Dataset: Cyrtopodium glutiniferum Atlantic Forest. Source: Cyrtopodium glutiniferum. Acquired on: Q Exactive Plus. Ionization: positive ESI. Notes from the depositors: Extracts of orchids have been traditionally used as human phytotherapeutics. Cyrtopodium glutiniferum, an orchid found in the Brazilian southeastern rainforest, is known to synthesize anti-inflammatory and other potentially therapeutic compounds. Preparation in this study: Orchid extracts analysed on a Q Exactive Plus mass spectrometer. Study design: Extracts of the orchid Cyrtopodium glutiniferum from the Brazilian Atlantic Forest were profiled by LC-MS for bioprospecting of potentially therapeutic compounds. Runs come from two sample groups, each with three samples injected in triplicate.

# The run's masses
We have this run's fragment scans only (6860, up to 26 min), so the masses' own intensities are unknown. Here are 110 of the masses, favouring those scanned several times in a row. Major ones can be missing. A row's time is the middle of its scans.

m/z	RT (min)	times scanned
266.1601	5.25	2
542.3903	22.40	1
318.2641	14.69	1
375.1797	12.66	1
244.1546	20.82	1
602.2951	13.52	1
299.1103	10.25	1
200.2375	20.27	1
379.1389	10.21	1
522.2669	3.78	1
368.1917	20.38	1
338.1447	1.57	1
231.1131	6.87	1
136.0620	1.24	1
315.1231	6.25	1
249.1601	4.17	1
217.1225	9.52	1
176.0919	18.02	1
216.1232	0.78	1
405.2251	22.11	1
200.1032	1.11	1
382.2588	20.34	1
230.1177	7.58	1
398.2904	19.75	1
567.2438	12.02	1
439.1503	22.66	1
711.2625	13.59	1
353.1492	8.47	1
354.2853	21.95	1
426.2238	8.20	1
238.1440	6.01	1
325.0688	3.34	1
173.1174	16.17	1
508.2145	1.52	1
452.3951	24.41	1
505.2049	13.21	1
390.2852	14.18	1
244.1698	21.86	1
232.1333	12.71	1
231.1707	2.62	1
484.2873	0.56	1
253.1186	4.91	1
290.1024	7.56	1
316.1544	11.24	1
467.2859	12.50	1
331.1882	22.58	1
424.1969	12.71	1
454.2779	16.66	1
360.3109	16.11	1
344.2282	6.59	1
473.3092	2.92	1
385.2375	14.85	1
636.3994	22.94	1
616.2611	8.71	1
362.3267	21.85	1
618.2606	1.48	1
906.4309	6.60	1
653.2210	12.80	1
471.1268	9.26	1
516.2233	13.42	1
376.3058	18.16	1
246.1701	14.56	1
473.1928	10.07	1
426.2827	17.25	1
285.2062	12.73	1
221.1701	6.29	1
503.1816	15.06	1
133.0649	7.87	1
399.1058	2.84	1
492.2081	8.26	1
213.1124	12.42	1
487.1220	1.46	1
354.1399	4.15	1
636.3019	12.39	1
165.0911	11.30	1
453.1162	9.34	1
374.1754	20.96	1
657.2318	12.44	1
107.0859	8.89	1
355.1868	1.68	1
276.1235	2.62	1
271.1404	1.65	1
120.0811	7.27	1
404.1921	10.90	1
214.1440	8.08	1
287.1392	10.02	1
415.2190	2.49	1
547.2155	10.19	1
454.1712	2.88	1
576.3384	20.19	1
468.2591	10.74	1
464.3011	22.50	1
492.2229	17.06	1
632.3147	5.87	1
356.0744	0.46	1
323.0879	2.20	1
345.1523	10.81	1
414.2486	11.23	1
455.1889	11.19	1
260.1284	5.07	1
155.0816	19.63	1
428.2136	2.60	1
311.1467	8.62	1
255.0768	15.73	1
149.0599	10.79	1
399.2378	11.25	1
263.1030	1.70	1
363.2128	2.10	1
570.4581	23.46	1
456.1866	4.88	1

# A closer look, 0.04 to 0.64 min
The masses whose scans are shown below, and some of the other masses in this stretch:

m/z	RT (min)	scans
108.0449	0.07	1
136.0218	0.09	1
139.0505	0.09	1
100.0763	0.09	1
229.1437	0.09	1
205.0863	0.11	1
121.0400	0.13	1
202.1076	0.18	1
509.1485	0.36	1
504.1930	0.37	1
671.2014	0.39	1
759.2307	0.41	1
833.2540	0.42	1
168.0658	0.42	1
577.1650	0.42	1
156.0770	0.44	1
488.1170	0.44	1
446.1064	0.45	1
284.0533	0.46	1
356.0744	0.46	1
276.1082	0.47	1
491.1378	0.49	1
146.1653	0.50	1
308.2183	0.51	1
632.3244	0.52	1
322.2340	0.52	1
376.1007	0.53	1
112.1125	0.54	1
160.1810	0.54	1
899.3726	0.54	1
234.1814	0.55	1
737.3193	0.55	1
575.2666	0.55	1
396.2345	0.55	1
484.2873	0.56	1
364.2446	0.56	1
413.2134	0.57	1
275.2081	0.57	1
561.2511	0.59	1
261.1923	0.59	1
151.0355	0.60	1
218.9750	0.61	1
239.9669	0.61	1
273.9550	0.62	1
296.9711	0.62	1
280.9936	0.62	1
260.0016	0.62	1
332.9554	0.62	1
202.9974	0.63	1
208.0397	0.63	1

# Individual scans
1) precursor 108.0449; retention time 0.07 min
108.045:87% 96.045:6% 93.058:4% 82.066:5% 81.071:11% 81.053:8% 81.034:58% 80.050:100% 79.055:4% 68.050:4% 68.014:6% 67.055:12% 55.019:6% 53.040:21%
Composition C6H6NO+; not identified further. Estimated probability 0.99.
Peak assignments:
  m/z 108.045 C6H6NO+ (precursor)
  m/z 81.034 C5H5O+ (HCN lost)
  m/z 80.050 C5H6N+ (CO lost)
  m/z 68.014 C3H2NO+ (C3H4 lost)
  m/z 55.019 C3H3O+ (C3H3N lost)
  m/z 53.040 C4H5+ (C2HNO lost)
Ranked candidates:
  3-amino-4-hydroxycyclohexa-2,5-dien-1-one, NC1=CC(=O)C=CC1O as [M+H-H2O]+ (12%)
  Pyridine-3-carbaldehyde, O=Cc1cccnc1 as [M+H]+ (5%)
  none of these (83%)

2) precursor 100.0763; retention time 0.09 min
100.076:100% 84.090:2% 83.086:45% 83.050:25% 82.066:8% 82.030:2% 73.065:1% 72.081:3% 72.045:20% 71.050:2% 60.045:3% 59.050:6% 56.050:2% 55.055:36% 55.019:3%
Composition C5H10NO+; not identified further. Estimated probability 1.00.
Peak assignments:
  m/z 100.076 C5H10NO+ (precursor)
  m/z 83.050 C5H7O+ (NH3 lost)
  m/z 82.066 C5H8N+ (H2O lost)
  m/z 72.081 C4H10N+ (CO lost)
  m/z 72.045 C3H6NO+ (C2H4 lost)
  m/z 60.045 C2H6NO+ (C3H4 lost)
  m/z 59.050 C3H7O+ (C2H3N lost)
  m/z 56.050 C3H6N+ (C2H4O lost)
  m/z 55.055 C4H7+ (CH3NO lost)
  m/z 55.019 C3H3O+ (C2H7N lost)

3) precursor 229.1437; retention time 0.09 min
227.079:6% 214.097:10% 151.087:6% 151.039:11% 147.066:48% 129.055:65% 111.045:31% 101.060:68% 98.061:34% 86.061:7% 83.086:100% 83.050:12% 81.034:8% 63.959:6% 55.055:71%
Composition C12H21O4+; not identified further. Estimated probability 1.00.
Peak assignments:
  m/z 147.066 C6H11O4+ (C6H10 lost)
  m/z 129.055 C6H9O3+ (C6H12O lost)
  m/z 111.045 C6H7O2+ (C6H14O2 lost)
  m/z 101.060 C5H9O2+ (C7H12O2 lost)
  m/z 83.086 C6H11+ (C6H10O4 lost)
  m/z 83.050 C5H7O+ (C7H14O3 lost)
  m/z 81.034 C5H5O+ (C7H16O3 lost)
  m/z 55.055 C4H7+ (C8H14O4 lost)
Ranked candidates for C12H20O4 [M+H]+:
  1,8-dioxacyclotetradecane-2,7-dione, O=C1CCCCC(=O)OCCCCCCO1 (23%)
  CCC=CCCOC(=O)CCCCC(=O)O (in silico) (3%)
  none of these (74%)

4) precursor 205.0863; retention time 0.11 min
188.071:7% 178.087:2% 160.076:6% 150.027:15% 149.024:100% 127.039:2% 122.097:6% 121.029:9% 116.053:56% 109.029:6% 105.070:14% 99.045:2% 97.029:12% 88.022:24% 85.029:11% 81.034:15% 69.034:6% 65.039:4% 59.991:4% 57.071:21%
Composition C12H13O3+; not identified further. Estimated probability 0.98.
Peak assignments:
  m/z 149.024 C8H5O3+ (C4H8 lost)
  m/z 121.029 C7H5O2+ (C5H8O lost)
  m/z 109.029 C6H5O2+ (C6H8O lost)
  m/z 105.070 C8H9+ (C4H4O3 lost)
  m/z 97.029 C5H5O2+ (C7H8O lost)
  m/z 85.029 C4H5O2+ (C8H8O lost)
  m/z 81.034 C5H5O+ (C7H8O2 lost)
  m/z 69.034 C4H5O+ (C8H8O2 lost)
  m/z 57.071 C4H9+ (C8H4O3 lost)
Ranked candidates for C12H14O4 [M+H-H2O]+:
  Diethyl phthalate, CCOC(=O)c1ccccc1C(=O)OCC (10%)
  Monobutyl phthalate, CCCCOC(=O)c1ccccc1C(=O)O (6%)
  none of these (84%)

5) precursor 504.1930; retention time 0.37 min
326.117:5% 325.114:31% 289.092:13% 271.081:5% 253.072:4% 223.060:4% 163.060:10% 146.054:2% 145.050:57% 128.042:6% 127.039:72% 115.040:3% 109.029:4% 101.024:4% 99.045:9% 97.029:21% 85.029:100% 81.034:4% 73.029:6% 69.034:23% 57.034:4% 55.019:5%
C18H34NO15+; most likely C18H30O15 as [M+NH4]+. No structure assigned. Estimated probability 0.98. Class: Organooxygen compounds.
Peak assignments:
  m/z 325.114 C12H21O10+ (C6H13NO5 lost)
  m/z 271.081 C12H15O7+
  m/z 163.060 C6H11O5+
  m/z 145.050 C6H9O4+
  m/z 127.039 C6H7O3+
  m/z 101.024 C4H5O3+
  m/z 99.045 C5H7O2+
  m/z 97.029 C5H5O2+
  m/z 85.029 C4H5O2+
  m/z 73.029 C3H5O2+
  m/z 69.034 C4H5O+
  m/z 57.034 C3H5O+
  m/z 55.019 C3H3O+

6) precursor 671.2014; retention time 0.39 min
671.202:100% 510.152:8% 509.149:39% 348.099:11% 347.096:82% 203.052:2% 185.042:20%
Composition C24H40NaO20+; not identified further. Estimated probability 0.99.
Peak assignments:
  m/z 671.202 C24H40NaO20+ (precursor)
  m/z 509.149 C18H30NaO15+ (C6H10O5 lost)
  m/z 347.096 C12H20NaO10+
  m/z 185.042 C6H10NaO5+

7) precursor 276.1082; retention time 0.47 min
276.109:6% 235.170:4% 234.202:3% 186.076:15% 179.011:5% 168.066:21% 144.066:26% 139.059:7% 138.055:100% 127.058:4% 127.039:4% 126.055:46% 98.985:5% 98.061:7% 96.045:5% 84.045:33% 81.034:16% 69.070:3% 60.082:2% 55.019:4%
Likely N-Acetylmuramic Acid, CC(=O)NC1C(O)OC(CO)C(O)C1OC(C)C(=O)O or a close isomer (C11H19NO8, [M+H-H2O]+). Estimated probability 0.80. Class: Organooxygen compounds.
Peak assignments:
  m/z 276.109 C11H18NO7+ (precursor)
  m/z 186.076 C8H12NO4+ (C3H6O3 lost)
  m/z 168.066 C8H10NO3+ (C3H8O4 lost)
  m/z 144.066 C6H10NO3+ (C5H8O4 lost)
  m/z 138.055 C7H8NO2+ (C4H10O5 lost)
  m/z 126.055 C6H8NO2+ (C5H10O5 lost)
  m/z 98.061 C5H8NO+ (C6H10O6 lost)
  m/z 96.045 C5H6NO+ (C6H12O6 lost)
  m/z 84.045 C4H6NO+ (C7H12O6 lost)
  m/z 81.034 C5H5O+ (C6H13NO6 lost)
  m/z 55.019 C3H3O+
Ranked candidates:
  N-Acetylmuramic Acid, CC(=O)NC1C(O)OC(CO)C(O)C1OC(C)C(=O)O as [M+H-H2O]+ (50%)
  CC(O)=NC1C2OCC(O2)C(O)C1OC(C)C(=O)O as [M+H]+ (13%)
  none of these (37%)

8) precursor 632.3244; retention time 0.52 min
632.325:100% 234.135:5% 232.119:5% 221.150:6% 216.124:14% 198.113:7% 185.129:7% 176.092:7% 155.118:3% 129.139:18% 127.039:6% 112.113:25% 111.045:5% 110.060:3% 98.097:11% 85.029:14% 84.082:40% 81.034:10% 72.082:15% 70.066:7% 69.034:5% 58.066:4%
Small ions: 155.118 C8H15N2O+, 129.139 C7H17N2+, 127.039 C6H7O3+, 112.113 C7H14N+, 111.045 C6H7O2+, 110.060 C6H8NO+, 98.097 C6H12N+, 85.029 C4H5O2+, 84.082 C5H10N+, 81.034 C5H5O+, 72.082 C4H10N+, 70.066 C4H8N+, 69.034 C4H5O+. Possible markers: 84.082 (lysine or pipecolate immonium), 70.066 (proline immonium). Formula: undetermined. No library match.

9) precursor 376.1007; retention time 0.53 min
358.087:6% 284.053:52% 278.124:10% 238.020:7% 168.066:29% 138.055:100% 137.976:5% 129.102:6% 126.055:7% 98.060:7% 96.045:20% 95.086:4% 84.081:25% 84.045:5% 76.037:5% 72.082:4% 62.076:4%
Mass differences fit H3PO4 to 278.124. Small ions: 138.055 C7H8NO2+, 129.102 C6H13N2O+, 126.055 C6H8NO2+, 98.060 C5H8NO+, 96.045 C5H6NO+, 84.081 C5H10N+. Possible markers: 84.081 (lysine or pipecolate immonium). Formula: undetermined. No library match.

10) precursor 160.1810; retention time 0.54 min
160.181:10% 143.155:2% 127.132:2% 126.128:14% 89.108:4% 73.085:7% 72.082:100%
Composition C8H22N3+; not identified further. Estimated probability 1.00. Class: Organonitrogen compounds.
Peak assignments:
  m/z 160.181 C8H22N3+ (precursor)
  m/z 72.082 C4H10N+ (C4H12N2 lost)

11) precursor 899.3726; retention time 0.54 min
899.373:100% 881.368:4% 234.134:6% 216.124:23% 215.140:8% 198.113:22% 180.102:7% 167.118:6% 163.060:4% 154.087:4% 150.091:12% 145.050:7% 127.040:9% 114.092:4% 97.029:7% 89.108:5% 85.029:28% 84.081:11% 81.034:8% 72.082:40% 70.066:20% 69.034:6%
Small ions: 167.118 C9H15N2O+, 154.087 C8H12NO2+, 150.091 C9H12NO+, 145.050 C6H9O4+, 127.040 C6H7O3+, 114.092 C6H12NO+, 97.029 C5H5O2+, 89.108 C4H13N2+, 85.029 C4H5O2+, 84.081 C5H10N+, 81.034 C5H5O+, 72.082 C4H10N+, 70.066 C4H8N+, 69.034 C4H5O+. Possible markers: 84.081 (lysine or pipecolate immonium), 70.066 (proline immonium). Formula: undetermined. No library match.

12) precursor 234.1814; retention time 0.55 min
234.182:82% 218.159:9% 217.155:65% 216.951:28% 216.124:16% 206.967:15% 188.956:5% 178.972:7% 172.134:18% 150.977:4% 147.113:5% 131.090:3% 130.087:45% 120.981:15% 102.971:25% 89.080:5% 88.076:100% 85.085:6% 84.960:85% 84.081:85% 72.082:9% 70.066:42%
C10H24N3O3+; most likely C10H23N3O3 as [M+H]+. No structure assigned. Estimated probability 0.79. Class: Carboxylic acids and derivatives.
Peak assignments:
  m/z 234.182 C10H24N3O3+ (precursor)
  m/z 217.155 C10H21N2O3+ (NH3 lost)
  m/z 172.134 C9H18NO2+ (CH6N2O lost)
  m/z 147.113 C6H15N2O2+ (C4H9NO lost)
  m/z 130.087 C6H12NO2+ (C4H12N2O lost)
  m/z 88.076 C4H10NO+ (C6H14N2O2 lost)
  m/z 84.081 C5H10N+ (C5H14N2O3 lost)
  m/z 72.082 C4H10N+ (C6H14N2O3 lost)
  m/z 70.066 C4H8N+ (C6H16N2O3 lost)
Ranked candidates for C10H23N3O3 [M+H]+:
  Hypusine, NCCC(O)CNCCCCC(N)C(=O)O (24%)
  NCC(O)CCNCCCCC(N)C(=O)O (in silico) (4%)
  none of these (72%)

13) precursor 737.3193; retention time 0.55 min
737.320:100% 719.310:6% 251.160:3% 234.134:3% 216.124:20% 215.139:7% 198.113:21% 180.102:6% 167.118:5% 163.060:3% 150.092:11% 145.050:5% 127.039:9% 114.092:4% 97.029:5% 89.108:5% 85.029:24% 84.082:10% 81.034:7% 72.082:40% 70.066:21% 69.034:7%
C28H53N2O20+; most likely C28H52N2O20 as [M+H]+. No structure assigned. Estimated probability 0.93. Class: Organooxygen compounds.
Peak assignments:
  m/z 737.320 C28H53N2O20+ (precursor)
  m/z 719.310 C28H51N2O19+ (H2O lost)
  m/z 251.160 C10H23N2O5+
  m/z 234.134 C10H20NO5+
  m/z 216.124 C10H18NO4+
  m/z 215.139 C10H19N2O3+
  m/z 198.113 C10H16NO3+
  m/z 180.102 C10H14NO2+
  m/z 167.118 C9H15N2O+
  m/z 163.060 C6H11O5+
  m/z 150.092 C9H12NO+
  m/z 145.050 C6H9O4+
  m/z 127.039 C6H7O3+
  m/z 114.092 C6H12NO+
  m/z 97.029 C5H5O2+
  m/z 89.108 C4H13N2+
  m/z 85.029 C4H5O2+
  m/z 84.082 C5H10N+
  m/z 81.034 C5H5O+
  m/z 72.082 C4H10N+
  m/z 70.066 C4H8N+
  m/z 69.034 C4H5O+

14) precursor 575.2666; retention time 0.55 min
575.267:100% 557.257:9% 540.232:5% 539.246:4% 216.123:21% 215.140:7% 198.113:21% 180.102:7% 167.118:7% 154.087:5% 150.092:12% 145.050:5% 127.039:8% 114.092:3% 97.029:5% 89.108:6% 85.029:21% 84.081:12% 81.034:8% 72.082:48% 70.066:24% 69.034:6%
C22H43N2O15+; most likely C22H42N2O15 as [M+H]+. No structure assigned. Estimated probability 0.96.
Peak assignments:
  m/z 575.267 C22H43N2O15+ (precursor)
  m/z 557.257 C22H41N2O14+ (H2O lost)
  m/z 540.232 C22H38NO14+ (H2O + NH3 lost)
  m/z 539.246 C22H39N2O13+ (2 H2O lost)
  m/z 216.123 C10H18NO4+
  m/z 215.140 C10H19N2O3+
  m/z 198.113 C10H16NO3+
  m/z 180.102 C10H14NO2+
  m/z 167.118 C9H15N2O+
  m/z 154.087 C8H12NO2+
  m/z 150.092 C9H12NO+
  m/z 145.050 C6H9O4+
  m/z 127.039 C6H7O3+
  m/z 114.092 C6H12NO+
  m/z 97.029 C5H5O2+
  m/z 89.108 C4H13N2+
  m/z 85.029 C4H5O2+
  m/z 84.081 C5H10N+
  m/z 81.034 C5H5O+
  m/z 72.082 C4H10N+
  m/z 70.066 C4H8N+
  m/z 69.034 C4H5O+

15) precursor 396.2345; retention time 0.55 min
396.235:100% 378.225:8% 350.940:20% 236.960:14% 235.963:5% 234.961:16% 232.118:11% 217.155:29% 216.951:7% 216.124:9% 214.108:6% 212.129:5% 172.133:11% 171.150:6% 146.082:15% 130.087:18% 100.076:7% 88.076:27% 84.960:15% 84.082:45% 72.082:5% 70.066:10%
Mass differences fit H2O to 378.225. Small ions: 172.133 C9H18NO2+, 171.150 C9H19N2O+, 146.082 C6H12NO3+, 130.087 C6H12NO2+, 100.076 C5H10NO+, 88.076 C4H10NO+, 84.082 C5H10N+, 72.082 C4H10N+. Possible markers: 84.082 (lysine or pipecolate immonium). Tentative formulas, best first: C16H34N3O8+, score 0.11. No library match.

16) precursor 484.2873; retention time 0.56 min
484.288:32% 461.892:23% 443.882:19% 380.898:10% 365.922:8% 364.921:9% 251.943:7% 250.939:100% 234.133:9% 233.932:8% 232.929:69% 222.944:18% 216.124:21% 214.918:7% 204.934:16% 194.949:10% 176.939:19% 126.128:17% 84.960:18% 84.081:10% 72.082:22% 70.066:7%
Small ions: 126.128 C8H16N+, 84.081 C5H10N+, 70.066 C4H8N+. Formula: undetermined. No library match.

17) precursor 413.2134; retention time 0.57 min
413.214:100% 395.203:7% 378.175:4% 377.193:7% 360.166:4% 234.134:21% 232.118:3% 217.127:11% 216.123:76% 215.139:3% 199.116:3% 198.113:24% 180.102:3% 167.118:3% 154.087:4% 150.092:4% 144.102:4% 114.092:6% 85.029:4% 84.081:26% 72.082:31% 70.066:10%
C16H33N2O10+; most likely C16H32N2O10 as [M+H]+. No structure assigned. Estimated probability 0.97.
Peak assignments:
  m/z 413.214 C16H33N2O10+ (precursor)
  m/z 395.203 C16H31N2O9+ (H2O lost)
  m/z 377.193 C16H29N2O8+ (2 H2O lost)
  m/z 360.166 C16H26NO8+ (2 H2O + NH3 lost)
  m/z 234.134 C10H20NO5+ (C6H13NO5 lost)
  m/z 216.123 C10H18NO4+ (C6H15NO6 lost)
  m/z 198.113 C10H16NO3+
  m/z 180.102 C10H14NO2+
  m/z 154.087 C8H12NO2+
  m/z 150.092 C9H12NO+
  m/z 144.102 C7H14NO2+
  m/z 114.092 C6H12NO+
  m/z 85.029 C4H5O2+
  m/z 84.081 C5H10N+
  m/z 72.082 C4H10N+
  m/z 70.066 C4H8N+

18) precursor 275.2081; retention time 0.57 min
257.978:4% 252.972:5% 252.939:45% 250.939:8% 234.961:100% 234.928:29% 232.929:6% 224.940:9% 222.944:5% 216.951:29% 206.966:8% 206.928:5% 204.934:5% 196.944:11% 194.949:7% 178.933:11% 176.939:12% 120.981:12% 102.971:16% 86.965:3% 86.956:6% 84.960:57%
Tentative composition C12H27N4O3+. This ion alone may not settle the call. Much of the strong signal is not assigned to this ion.

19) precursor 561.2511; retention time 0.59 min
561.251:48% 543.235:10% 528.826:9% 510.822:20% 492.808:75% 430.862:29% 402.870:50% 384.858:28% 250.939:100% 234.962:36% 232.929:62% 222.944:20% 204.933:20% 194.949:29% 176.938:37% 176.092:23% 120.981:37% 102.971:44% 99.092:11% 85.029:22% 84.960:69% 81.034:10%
Small ions: 99.092 C5H11N2+, 85.029 C4H5O2+, 81.034 C5H5O+. Formula: undetermined. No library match.

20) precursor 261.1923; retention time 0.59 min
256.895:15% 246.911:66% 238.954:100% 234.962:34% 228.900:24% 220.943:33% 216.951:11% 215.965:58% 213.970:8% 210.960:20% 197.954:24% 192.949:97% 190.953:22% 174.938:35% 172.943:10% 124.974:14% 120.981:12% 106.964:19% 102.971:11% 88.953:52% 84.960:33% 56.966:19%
Formula: undetermined. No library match.

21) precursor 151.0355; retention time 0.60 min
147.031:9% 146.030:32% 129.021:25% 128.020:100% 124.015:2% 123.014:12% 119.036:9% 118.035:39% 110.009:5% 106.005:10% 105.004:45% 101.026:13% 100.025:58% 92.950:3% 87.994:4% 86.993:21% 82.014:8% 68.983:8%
Reads as magnesium adduct ion (MgC5H7N2O2+). Estimated probability 0.79.

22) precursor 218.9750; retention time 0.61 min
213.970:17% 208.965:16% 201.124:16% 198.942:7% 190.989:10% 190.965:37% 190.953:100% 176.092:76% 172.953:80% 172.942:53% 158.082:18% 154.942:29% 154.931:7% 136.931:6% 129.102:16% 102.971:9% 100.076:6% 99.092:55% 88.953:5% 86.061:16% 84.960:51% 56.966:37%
Reads as inorganic or metal-containing ion. Estimated probability 0.80.

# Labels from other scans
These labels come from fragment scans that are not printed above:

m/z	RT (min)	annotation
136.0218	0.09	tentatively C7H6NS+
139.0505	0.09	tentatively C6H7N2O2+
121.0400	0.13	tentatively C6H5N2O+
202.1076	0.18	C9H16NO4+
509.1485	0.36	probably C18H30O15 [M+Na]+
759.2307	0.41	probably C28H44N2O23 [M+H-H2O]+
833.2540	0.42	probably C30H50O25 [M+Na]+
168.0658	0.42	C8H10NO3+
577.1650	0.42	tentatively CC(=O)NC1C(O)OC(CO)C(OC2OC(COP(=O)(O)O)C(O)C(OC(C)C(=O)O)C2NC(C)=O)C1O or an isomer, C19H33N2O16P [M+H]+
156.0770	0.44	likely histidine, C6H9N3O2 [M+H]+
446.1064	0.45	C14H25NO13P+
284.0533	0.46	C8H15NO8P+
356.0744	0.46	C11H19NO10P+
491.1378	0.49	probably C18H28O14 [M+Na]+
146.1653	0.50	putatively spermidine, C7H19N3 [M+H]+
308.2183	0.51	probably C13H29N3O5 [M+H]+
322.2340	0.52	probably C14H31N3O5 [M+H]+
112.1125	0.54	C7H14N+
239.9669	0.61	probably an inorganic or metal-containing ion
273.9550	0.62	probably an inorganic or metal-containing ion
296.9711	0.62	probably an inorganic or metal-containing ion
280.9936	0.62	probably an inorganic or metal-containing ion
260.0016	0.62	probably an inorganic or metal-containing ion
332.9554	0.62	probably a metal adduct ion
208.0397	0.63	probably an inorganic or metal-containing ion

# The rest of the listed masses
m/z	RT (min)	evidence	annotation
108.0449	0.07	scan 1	C6H6NO+
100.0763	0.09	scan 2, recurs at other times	C5H10NO+ (perhaps background, or a peak's tail)
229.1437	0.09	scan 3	C12H21O4+
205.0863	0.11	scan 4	C12H13O3+
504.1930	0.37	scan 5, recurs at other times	probably C18H30O15 [M+NH4]+ (perhaps background, or a peak's tail)
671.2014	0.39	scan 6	C24H40NaO20+
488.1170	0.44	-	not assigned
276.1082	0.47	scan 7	likely N-Acetylmuramic Acid or an isomer, C11H19NO8 [M+H-H2O]+
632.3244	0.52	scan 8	not assigned
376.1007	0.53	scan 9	not assigned
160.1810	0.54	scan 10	C8H22N3+
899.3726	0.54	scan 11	not assigned
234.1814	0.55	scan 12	probably C10H23N3O3 [M+H]+
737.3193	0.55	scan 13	probably C28H52N2O20 [M+H]+
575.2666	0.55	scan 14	probably C22H42N2O15 [M+H]+
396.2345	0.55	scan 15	not assigned
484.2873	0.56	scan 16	not assigned
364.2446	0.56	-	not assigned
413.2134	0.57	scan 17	probably C16H32N2O10 [M+H]+
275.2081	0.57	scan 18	tentatively C12H27N4O3+ (the spectrum may be mixed)
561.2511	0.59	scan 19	not assigned
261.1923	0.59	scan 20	not assigned
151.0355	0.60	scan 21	probably a magnesium adduct ion
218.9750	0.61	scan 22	probably an inorganic or metal-containing ion
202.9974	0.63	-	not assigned